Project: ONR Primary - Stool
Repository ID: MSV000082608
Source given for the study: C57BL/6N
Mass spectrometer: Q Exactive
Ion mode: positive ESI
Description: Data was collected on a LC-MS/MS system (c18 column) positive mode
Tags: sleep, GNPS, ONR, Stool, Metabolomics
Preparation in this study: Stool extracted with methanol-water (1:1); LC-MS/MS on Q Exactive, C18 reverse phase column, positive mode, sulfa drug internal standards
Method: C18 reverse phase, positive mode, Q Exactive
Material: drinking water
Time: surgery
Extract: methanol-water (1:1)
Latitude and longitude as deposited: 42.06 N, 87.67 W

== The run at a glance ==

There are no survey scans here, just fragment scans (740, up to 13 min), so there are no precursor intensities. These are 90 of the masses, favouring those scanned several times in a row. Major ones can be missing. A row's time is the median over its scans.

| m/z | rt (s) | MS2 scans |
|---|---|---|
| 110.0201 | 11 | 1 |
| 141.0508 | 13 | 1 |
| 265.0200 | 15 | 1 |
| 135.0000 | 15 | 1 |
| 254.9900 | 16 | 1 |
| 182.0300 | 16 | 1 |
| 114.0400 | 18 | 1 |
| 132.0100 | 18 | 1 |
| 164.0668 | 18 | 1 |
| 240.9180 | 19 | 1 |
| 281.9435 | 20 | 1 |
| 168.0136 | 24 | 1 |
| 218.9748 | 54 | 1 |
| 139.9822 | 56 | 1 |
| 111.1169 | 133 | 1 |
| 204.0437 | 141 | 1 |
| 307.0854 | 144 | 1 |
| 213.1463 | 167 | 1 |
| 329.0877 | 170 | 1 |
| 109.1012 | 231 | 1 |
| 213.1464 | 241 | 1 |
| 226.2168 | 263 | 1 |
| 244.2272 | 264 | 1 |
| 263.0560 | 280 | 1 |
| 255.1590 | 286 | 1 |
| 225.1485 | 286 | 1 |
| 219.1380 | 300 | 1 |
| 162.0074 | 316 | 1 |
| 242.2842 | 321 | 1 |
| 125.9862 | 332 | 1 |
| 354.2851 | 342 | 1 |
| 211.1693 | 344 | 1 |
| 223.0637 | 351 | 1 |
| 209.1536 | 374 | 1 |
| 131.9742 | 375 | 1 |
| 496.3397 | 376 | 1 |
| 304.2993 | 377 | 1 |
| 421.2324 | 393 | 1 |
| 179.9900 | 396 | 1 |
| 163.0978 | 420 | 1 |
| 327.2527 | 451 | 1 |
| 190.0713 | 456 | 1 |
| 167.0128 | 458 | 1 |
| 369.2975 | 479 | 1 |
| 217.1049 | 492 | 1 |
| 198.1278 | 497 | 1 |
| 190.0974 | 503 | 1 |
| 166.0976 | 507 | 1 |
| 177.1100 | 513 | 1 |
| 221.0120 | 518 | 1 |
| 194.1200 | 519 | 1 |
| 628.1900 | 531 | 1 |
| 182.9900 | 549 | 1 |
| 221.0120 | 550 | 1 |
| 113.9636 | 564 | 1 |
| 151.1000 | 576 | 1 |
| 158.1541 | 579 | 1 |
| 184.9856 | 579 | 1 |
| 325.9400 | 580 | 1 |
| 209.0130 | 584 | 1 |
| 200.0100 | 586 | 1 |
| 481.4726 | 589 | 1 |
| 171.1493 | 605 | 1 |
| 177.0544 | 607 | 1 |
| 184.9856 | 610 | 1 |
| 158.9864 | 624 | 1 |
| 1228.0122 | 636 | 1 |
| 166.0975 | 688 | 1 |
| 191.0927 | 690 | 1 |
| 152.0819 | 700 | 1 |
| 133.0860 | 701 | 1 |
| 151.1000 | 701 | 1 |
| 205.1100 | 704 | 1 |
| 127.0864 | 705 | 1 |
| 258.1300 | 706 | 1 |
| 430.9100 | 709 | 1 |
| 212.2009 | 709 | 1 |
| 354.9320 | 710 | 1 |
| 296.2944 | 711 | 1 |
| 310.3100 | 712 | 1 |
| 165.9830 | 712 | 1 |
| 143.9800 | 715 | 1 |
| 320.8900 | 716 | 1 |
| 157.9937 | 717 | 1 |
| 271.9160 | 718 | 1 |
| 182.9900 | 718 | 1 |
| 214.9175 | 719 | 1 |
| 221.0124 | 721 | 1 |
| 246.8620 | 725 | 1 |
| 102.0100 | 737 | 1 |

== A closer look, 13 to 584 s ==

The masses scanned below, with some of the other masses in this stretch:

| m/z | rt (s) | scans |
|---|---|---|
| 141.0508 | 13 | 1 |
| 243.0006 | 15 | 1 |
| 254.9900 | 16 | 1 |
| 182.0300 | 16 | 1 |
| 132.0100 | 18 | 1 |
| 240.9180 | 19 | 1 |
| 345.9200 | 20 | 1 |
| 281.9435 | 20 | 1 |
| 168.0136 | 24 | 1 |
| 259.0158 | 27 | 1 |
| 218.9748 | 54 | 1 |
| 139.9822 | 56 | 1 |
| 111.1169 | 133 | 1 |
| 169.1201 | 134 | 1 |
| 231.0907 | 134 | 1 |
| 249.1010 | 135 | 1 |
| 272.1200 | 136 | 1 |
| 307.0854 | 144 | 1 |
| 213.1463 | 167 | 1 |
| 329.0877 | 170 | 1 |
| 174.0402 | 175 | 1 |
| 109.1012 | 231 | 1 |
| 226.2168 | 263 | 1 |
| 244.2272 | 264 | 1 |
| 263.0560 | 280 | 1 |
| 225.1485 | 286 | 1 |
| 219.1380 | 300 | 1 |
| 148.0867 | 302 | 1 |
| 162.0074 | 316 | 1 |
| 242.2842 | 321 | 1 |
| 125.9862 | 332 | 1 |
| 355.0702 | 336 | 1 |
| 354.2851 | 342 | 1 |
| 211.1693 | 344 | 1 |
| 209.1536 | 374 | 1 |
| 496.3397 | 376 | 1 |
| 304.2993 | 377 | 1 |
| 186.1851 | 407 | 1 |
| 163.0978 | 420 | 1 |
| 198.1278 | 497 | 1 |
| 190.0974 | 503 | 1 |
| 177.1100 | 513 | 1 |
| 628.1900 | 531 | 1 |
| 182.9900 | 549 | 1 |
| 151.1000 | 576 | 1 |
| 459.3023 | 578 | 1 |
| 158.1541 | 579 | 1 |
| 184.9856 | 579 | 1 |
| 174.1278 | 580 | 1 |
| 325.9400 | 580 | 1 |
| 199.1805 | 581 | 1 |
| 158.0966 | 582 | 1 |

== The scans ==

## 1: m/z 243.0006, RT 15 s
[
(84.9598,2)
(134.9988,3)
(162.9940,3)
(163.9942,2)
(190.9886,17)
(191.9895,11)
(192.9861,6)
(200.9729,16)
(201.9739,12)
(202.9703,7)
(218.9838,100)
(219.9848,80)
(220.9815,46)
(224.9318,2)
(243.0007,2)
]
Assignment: Reads as inorganic or metal-containing ion. (p = 0.80)

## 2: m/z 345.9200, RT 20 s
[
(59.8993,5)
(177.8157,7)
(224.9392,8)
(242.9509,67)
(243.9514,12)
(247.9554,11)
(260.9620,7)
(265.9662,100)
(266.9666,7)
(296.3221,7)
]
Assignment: Reads as inorganic or metal-containing ion. (p = 0.65)

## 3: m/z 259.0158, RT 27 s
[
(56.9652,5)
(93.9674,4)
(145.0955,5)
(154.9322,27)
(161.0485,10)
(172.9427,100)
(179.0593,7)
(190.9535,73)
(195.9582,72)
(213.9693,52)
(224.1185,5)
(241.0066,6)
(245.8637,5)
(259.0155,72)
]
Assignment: Reads as inorganic or metal-containing ion. (p = 0.65)

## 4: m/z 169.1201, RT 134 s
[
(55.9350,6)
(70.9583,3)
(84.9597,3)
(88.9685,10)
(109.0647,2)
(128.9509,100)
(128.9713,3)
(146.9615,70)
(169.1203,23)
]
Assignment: Reads as inorganic or metal-containing ion. (p = 0.80)

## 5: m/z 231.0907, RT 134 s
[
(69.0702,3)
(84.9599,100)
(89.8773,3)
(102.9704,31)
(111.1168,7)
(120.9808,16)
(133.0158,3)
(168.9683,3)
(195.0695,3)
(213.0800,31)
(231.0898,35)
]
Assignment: Probably not a sample metabolite as such: calcium adduct ion, CaC9H19O4+. (p = 0.54)

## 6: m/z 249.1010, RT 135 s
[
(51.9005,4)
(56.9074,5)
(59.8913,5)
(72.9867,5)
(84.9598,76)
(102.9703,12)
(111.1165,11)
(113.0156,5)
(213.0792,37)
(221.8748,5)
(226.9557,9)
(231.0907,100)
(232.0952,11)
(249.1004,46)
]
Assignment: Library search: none. No confident formula. Losses from the precursor: H2O to 231.0907, 2 H2O to 213.0792. Small ions: 111.1165 C8H15+.

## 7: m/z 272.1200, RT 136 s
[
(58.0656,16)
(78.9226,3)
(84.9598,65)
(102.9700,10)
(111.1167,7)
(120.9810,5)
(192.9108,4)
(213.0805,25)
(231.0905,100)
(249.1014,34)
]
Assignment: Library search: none. No confident formula. Small ions: 58.0656 C3H8N+.

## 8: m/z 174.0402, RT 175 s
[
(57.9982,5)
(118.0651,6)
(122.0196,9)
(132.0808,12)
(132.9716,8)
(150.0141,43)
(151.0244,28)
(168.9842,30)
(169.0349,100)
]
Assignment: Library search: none. No confident formula.

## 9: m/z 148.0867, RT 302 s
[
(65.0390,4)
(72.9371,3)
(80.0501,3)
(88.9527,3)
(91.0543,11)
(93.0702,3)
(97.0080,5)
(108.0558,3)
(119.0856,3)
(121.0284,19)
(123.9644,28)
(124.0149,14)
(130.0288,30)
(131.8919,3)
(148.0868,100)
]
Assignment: Tentative composition C8H10N3+. This scan alone may not settle the call.

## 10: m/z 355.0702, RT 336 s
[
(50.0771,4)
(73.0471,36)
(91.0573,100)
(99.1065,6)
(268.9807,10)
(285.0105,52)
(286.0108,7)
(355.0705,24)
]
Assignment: Reads as siloxane background ion. (p = 0.95)

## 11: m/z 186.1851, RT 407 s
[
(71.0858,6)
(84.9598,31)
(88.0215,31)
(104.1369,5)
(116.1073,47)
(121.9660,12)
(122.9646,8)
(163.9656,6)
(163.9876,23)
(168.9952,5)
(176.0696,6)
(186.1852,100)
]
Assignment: Tentative composition C11H24NO+. Another ion of the same compound would help confirm this.

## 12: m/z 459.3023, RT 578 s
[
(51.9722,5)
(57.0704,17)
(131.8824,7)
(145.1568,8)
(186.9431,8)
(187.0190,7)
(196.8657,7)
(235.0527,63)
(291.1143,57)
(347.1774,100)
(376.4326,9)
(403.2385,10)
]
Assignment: Ion C28H44O3P+, likely [M+H]+ of C28H43O3P; structure open. (p = 0.87). Class: Benzene and substituted derivatives.
Fragment ions: 57.0704: C4H9+; 235.0527: C12H12O3P+; 291.1143: C16H20O3P+; 347.1774: C20H28O3P+; 403.2385: C24H36O3P+ (loss of C4H8)
Candidates for C28H43O3P [M+H]+, with the chance of each: bis(2,4-ditert-butylphenyl) hydrogen phosphite, CC(C)(C)c1ccc(OP(O)Oc2ccc(C(C)(C)C)cc2C(C)(C)C)c(C(C)(C)C)c1, p=0.49; bis(3,5-ditert-butylphenyl) hydrogen phosphite, CC(C)(C)c1cc(OP(O)Oc2cc(C(C)(C)C)cc(C(C)(C)C)c2)cc(C(C)(C)C)c1, p=0.03; bis(3,4-ditert-butylphenyl) hydrogen phosphite, CC(C)(C)c1ccc(OP(O)Oc2ccc(C(C)(C)C)c(C(C)(C)C)c2)cc1C(C)(C)C, p=0.03; none of these, p=0.45

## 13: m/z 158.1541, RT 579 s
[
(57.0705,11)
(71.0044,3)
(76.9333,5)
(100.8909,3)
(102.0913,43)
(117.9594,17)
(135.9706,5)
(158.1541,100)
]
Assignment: Ion C9H20NO+, likely [M+H]+ of C9H19NO; structure open. (p = 0.90).
Fragment ions: 57.0705: C4H9+; 102.0913: C5H12NO+ (loss of C4H8); 158.1541: C9H20NO+ precursor

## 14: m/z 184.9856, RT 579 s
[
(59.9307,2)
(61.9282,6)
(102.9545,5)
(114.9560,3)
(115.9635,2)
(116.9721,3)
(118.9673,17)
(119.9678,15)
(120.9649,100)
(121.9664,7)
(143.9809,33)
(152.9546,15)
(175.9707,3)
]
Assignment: Reads as inorganic or metal-containing ion. (p = 0.80)

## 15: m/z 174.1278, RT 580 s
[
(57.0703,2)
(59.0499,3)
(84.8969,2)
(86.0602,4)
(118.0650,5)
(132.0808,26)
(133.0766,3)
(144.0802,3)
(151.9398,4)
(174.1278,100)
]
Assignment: Tentatively 2,2,4-Trimethyl-1,2-dihydroquinoline, CC1=CC(C)(C)Nc2ccccc21 (C12H15N, [M+H]+). (p = 0.53).
Fragment ions: 57.0703: C4H9+; 118.0650: C8H8N+ (loss of C4H8); 132.0808: C9H10N+ (loss of C3H6); 144.0802: C10H10N+ (loss of C2H6); 174.1278: C12H16N+ precursor
Candidates for C12H15N [M+H]+, with the chance of each: 2,2,4-Trimethyl-1,2-dihydroquinoline, CC1=CC(C)(C)Nc2ccccc21, p=0.53; none of these, p=0.47

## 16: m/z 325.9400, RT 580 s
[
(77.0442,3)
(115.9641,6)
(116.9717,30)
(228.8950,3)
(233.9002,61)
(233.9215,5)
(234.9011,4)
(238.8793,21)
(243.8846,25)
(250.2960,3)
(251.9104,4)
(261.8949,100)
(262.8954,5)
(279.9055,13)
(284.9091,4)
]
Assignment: Reads as inorganic or metal-containing ion. (p = 0.80)

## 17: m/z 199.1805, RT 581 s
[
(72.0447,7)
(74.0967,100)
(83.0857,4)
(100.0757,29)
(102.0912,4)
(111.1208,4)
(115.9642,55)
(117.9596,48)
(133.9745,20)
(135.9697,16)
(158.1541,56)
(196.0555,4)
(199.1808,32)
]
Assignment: Tentative composition C11H23N2O+. (p = 0.77). Class: Organic carbonic acids and derivatives.
Fragment ions: 72.0447: C3H6NO+; 74.0967: C4H12N+; 83.0857: C6H11+; 100.0757: C5H10NO+ (loss of C6H13N); 158.1541: C9H20NO+ (loss of C2H3N); 199.1808: C11H23N2O+ precursor

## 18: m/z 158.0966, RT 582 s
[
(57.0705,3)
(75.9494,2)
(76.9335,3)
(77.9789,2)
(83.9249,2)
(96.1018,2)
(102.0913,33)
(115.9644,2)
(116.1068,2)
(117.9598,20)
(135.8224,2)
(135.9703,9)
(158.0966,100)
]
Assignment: Reads as inorganic or metal-containing ion. This scan alone may not settle the call. (p = 0.78)

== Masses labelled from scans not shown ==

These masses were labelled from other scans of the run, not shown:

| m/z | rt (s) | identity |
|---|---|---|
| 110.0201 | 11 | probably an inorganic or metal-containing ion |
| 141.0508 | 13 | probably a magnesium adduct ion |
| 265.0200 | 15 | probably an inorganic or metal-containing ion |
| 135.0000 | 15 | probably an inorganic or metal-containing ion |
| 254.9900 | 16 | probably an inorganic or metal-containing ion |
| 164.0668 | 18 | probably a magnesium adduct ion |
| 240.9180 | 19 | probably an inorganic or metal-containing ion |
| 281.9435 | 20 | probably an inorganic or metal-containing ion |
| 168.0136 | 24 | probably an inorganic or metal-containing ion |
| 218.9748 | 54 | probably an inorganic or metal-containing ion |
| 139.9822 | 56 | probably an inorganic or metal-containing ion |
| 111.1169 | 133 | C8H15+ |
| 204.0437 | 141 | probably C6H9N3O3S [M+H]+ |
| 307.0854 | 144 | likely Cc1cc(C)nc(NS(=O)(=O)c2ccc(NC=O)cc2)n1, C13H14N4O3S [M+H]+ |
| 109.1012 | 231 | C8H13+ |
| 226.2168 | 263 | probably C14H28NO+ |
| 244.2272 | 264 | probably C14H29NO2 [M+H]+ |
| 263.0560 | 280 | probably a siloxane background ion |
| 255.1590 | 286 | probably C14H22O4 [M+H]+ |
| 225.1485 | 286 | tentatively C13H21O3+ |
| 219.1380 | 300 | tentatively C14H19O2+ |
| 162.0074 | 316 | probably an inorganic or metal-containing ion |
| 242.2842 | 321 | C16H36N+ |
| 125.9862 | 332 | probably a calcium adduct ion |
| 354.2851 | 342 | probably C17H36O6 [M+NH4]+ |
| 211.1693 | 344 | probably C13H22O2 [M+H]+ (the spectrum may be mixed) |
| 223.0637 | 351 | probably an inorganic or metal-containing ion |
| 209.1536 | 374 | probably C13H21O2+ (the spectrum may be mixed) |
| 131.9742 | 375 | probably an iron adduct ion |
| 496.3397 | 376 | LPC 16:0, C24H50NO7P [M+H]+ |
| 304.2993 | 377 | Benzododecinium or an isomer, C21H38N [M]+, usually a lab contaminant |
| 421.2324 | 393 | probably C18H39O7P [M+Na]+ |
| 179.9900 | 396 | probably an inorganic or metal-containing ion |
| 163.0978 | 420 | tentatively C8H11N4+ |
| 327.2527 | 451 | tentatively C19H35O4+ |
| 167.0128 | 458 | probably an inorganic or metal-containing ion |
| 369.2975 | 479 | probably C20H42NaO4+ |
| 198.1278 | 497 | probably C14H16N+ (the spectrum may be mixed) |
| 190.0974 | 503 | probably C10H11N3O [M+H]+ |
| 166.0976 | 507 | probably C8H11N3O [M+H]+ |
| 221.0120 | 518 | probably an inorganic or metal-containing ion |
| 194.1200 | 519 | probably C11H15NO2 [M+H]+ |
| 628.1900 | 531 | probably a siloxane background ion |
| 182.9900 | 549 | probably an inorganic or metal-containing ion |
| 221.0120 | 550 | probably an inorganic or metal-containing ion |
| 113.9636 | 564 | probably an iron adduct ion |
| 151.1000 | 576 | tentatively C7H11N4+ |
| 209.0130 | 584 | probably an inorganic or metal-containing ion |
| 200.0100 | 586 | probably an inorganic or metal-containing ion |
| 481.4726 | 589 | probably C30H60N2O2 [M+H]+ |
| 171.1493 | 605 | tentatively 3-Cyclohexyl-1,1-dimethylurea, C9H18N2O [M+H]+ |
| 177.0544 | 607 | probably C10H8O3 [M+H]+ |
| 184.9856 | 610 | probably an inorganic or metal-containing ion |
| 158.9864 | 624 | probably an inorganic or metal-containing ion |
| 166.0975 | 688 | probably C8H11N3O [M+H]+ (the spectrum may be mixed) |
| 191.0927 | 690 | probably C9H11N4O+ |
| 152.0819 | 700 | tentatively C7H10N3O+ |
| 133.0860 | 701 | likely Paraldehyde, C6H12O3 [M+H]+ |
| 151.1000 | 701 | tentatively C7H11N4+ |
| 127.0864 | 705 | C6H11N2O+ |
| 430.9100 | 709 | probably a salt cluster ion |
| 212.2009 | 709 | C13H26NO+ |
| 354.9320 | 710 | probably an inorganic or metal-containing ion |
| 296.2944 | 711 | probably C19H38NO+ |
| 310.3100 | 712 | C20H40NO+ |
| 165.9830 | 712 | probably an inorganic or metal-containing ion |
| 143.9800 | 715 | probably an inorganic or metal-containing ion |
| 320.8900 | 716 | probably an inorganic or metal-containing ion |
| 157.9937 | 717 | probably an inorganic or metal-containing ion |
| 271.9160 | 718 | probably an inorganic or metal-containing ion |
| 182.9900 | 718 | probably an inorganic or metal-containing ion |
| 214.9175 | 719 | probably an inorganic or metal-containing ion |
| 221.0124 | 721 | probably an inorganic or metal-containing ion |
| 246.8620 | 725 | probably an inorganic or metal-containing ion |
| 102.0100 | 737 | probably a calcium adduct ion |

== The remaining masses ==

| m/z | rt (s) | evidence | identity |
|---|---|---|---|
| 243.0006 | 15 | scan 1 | probably an inorganic or metal-containing ion |
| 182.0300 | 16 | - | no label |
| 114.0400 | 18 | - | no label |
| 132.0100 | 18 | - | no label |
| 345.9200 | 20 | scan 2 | probably an inorganic or metal-containing ion |
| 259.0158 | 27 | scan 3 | probably an inorganic or metal-containing ion |
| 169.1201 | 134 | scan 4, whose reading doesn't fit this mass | no label |
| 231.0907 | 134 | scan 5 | probably a calcium adduct ion |
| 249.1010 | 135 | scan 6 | no label |
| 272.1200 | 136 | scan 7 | no label |
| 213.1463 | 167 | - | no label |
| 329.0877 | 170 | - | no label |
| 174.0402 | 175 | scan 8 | no label |
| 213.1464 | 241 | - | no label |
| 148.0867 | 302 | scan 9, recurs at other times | tentatively C8H10N3+ (perhaps background, or a peak's tail) |
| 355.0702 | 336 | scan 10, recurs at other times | probably a siloxane background ion (perhaps background, or a peak's tail) |
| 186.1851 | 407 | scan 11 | tentatively C11H24NO+ |
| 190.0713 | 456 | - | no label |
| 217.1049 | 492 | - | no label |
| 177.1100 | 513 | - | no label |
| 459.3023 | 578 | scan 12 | probably C28H43O3P [M+H]+ |
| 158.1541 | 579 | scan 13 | probably C9H19NO [M+H]+ |
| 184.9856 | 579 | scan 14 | probably an inorganic or metal-containing ion |
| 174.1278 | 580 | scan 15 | tentatively 2,2,4-Trimethyl-1,2-dihydroquinoline, C12H15N [M+H]+, usually a lab contaminant |
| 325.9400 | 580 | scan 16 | probably an inorganic or metal-containing ion |
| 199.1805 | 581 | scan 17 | tentatively C11H23N2O+ |
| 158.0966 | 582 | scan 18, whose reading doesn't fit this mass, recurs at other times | no label (perhaps background, or a peak's tail) |
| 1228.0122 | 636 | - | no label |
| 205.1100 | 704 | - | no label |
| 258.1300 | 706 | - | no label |